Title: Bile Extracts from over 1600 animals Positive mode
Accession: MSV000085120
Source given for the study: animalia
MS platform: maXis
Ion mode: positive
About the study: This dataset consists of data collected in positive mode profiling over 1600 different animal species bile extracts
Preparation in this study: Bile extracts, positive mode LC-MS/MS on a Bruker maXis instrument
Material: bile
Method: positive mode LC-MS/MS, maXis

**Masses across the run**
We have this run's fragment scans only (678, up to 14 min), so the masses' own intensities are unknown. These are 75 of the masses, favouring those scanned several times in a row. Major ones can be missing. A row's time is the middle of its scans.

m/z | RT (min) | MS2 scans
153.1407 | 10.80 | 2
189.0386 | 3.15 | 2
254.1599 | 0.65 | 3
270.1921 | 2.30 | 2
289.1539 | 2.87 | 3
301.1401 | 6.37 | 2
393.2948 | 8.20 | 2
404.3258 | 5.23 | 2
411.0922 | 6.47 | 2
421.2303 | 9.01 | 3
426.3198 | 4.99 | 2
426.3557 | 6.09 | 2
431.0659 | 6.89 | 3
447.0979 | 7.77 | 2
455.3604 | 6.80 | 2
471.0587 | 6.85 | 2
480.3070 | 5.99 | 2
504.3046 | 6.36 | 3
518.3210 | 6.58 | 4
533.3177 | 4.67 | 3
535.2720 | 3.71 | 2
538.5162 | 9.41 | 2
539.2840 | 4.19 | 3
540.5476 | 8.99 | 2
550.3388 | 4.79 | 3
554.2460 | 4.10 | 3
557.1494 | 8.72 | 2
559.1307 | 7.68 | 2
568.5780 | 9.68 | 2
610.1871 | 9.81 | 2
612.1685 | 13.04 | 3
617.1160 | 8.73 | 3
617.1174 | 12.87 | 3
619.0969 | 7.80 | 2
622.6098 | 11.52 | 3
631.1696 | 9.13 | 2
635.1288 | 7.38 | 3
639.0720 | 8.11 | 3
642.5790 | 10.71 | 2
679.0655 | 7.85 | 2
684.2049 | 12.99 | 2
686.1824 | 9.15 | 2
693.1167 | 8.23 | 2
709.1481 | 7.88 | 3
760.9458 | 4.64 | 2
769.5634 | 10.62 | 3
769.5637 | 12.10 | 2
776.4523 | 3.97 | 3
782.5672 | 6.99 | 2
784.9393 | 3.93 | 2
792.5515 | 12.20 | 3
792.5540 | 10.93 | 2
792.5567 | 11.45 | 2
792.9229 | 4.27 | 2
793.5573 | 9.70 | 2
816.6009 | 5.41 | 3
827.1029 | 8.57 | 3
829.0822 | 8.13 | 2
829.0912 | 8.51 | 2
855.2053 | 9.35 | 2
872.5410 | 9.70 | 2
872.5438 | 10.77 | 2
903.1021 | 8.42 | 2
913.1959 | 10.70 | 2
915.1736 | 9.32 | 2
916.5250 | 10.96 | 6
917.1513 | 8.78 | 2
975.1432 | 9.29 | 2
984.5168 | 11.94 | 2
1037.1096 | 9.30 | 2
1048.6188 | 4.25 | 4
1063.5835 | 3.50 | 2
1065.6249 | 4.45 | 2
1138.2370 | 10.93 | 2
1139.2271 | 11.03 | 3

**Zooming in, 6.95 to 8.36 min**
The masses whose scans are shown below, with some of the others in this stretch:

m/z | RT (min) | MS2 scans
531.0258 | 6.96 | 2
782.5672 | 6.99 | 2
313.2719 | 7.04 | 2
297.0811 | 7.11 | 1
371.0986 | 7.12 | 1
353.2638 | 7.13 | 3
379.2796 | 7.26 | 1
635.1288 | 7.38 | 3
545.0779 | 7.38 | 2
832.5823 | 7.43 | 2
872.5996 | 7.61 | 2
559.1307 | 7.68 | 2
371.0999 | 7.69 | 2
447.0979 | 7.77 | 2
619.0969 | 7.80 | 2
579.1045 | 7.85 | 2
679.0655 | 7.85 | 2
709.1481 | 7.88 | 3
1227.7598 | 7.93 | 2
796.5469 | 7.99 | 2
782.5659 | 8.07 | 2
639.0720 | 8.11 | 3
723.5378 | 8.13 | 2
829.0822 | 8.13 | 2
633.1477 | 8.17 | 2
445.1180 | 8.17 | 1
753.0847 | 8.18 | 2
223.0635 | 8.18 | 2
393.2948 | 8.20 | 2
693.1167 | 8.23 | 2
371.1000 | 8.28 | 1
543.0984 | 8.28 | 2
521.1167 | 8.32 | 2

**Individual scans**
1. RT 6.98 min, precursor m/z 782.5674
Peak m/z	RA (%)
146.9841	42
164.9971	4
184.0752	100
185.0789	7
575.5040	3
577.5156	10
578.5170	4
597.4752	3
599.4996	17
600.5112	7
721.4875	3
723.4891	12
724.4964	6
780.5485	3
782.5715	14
Ion formula probably C42H82NNaO8P+.
Peak formulas, by exact mass: 723.4891 C39H73NaO8P+ | 724.4964 C38H72NNaO8P+ | 782.5715 C42H82NNaO8P+ precursor

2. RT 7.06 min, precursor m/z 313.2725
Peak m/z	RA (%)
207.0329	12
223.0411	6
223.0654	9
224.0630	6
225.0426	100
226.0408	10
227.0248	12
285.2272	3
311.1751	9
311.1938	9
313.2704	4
Reads as siloxane background ion.

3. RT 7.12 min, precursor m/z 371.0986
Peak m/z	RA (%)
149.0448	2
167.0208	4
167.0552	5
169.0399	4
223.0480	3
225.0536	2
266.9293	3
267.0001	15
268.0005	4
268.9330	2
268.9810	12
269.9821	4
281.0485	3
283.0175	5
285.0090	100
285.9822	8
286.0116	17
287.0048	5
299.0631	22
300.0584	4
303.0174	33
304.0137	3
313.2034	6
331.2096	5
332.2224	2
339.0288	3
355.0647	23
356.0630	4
Reads as siloxane background ion. A better scan would help confirm this.

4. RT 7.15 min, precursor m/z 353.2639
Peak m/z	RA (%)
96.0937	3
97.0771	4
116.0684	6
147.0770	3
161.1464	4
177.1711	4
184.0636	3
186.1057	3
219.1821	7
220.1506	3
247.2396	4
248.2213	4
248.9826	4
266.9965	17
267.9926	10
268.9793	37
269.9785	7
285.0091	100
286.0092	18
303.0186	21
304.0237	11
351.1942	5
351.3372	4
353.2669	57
Reads as siloxane background ion.

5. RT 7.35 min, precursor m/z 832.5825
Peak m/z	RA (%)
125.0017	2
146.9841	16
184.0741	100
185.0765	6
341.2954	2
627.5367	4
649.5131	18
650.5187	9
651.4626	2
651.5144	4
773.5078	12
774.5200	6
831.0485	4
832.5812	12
Ion formula probably C46H84NNaO8P+. Class: Glycerophospholipids.
Peak formulas, by exact mass: 773.5078 C43H75NaO8P+ | 832.5812 C46H84NNaO8P+ precursor

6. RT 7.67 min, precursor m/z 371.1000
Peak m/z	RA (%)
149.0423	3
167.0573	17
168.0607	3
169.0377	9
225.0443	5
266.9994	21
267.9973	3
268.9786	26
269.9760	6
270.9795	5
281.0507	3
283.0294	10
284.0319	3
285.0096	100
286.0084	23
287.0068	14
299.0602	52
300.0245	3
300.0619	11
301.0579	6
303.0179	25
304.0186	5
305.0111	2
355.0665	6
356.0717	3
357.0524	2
Reads as siloxane background ion.

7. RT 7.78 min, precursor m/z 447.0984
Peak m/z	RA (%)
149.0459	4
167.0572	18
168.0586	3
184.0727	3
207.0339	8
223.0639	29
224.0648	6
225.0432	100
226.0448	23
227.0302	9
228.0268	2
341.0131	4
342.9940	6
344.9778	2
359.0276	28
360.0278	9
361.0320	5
Reads as siloxane background ion.

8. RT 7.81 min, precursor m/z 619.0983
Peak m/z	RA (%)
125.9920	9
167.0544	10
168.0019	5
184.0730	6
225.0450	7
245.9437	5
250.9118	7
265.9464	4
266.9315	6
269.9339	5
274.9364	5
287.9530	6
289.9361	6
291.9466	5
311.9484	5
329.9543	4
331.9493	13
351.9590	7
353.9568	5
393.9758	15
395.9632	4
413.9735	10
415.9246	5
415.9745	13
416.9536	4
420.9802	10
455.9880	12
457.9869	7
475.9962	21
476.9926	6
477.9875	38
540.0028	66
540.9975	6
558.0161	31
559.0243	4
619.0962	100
Reads as inorganic or metal-containing ion. A better scan would help confirm this.

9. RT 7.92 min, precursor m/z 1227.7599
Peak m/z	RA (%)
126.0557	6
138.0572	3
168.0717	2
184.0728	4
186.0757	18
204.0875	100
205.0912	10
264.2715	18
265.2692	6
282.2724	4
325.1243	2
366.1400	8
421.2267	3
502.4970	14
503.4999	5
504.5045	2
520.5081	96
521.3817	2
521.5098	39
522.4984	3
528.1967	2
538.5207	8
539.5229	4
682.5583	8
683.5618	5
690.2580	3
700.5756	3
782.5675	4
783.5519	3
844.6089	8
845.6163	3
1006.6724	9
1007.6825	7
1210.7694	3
Tentatively CCCCCCCCCCCCCC=CC(O)C(COC1OC(CO)C(OC2OC(COC3OC(CO)C(O)C(O)C3NC(C)=O)C(O)C(OC3OC(CO)C(O)C(O)C3O)C2O)C(O)C1O)NC(=O)CCCCCCCCCCCCCCC or a related isomer (C60H110N2O23, [M+H]+). Class: Sphingolipids.
Peak formulas, by exact mass: 126.0557 C6H8NO2+ | 186.0757 C8H12NO4+ | 204.0875 C8H14NO5+ | 264.2715 C18H34N+ | 366.1400 C14H24NO10+ | 502.4970 C34H64NO+ | 782.5675 C40H80NO13+ | 1006.6724 C52H96NO17+

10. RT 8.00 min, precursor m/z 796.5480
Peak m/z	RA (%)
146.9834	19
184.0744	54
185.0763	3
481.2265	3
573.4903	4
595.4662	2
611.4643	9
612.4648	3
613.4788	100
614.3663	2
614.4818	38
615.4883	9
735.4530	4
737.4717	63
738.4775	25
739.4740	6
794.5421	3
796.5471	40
A weak lead: PC 34:2;O, C42H80NO9P, [M+Na]+.
Peak formulas, by exact mass: 737.4717 C39H71NaO9P+

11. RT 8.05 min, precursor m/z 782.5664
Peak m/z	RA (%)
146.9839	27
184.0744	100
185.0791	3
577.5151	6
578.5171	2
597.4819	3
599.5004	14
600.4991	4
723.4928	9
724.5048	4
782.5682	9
Ion formula probably C42H82NNaO8P+. Class: Glycerophospholipids.
Peak formulas, by exact mass: 600.4991 C36H67NNaO4+ | 723.4928 C39H73NaO8P+ | 782.5682 C42H82NNaO8P+ precursor

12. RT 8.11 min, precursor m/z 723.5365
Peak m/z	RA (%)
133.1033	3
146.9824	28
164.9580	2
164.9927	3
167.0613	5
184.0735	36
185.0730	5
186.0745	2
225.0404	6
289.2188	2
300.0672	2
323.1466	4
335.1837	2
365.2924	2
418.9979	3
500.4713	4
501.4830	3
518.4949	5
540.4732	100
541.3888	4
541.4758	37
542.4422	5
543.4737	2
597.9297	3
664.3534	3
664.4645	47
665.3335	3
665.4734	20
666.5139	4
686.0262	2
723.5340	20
Likely formula C39H77N2O6P ([M+Na]+, ion C39H77N2NaO6P+). Class: Sphingolipids. A better scan would help confirm this.
Peak formulas, by exact mass: 664.4645 C36H68NNaO6P+ | 665.4734 C35H67N2NaO6P+

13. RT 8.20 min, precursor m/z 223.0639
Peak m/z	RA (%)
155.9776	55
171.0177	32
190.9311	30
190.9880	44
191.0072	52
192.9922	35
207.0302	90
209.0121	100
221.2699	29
Reads as siloxane background ion. A better scan would help confirm this.

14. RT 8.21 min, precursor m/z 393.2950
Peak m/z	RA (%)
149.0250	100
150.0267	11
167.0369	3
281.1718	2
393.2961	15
Likely formula C22H42O4 ([M+Na]+, ion C22H42NaO4+). Much of the strong signal is not assigned to this ion.

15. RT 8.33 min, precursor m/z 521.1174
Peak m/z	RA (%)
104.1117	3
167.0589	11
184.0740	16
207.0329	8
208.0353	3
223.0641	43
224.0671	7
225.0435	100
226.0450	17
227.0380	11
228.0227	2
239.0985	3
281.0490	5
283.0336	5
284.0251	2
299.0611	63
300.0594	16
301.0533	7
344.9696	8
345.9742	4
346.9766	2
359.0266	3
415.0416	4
Reads as siloxane background ion.

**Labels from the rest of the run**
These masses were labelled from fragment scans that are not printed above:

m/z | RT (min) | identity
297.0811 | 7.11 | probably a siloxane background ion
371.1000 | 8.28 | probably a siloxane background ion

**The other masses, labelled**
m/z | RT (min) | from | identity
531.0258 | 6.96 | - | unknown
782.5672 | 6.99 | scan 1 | tentatively C42H82NNaO8P+
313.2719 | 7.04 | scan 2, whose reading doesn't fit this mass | unknown
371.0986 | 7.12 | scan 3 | probably a siloxane background ion
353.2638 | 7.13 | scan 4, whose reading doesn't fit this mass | unknown
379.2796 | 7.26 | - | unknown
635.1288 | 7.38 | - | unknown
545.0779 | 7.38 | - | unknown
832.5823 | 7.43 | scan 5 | tentatively C46H84NNaO8P+
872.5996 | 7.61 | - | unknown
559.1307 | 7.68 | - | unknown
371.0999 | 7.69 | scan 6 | probably a siloxane background ion
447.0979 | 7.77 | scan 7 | probably a siloxane background ion
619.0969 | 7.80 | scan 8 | probably an inorganic or metal-containing ion
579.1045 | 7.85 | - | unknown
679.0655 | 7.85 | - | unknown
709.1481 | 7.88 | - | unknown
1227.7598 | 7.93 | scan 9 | tentatively CCCCCCCCCCCCCC=CC(O)C(COC1OC(CO)C(OC2OC(COC3OC(CO)C(O)C(O)C3NC(C)=O)C(O)C(OC3OC(CO)C(O)C(O)C3O)C2O)C(O)C1O)NC(=O)CCCCCCCCCCCCCCC or an isomer, C60H110N2O23 [M+H]+
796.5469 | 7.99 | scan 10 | tentatively PC 34:2;O, C42H80NO9P [M+Na]+
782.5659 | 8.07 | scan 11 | tentatively C42H82NNaO8P+
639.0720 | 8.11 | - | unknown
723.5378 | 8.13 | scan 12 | probably C39H77N2O6P [M+Na]+
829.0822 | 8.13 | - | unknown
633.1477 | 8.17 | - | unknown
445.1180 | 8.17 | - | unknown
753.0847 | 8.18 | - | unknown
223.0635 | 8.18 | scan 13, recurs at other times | probably a siloxane background ion (perhaps background, or a peak's tail)
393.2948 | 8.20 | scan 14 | probably C22H42O4 [M+Na]+ (the spectrum may be mixed)
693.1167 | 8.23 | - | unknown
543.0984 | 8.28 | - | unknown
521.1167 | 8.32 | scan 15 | probably a siloxane background ion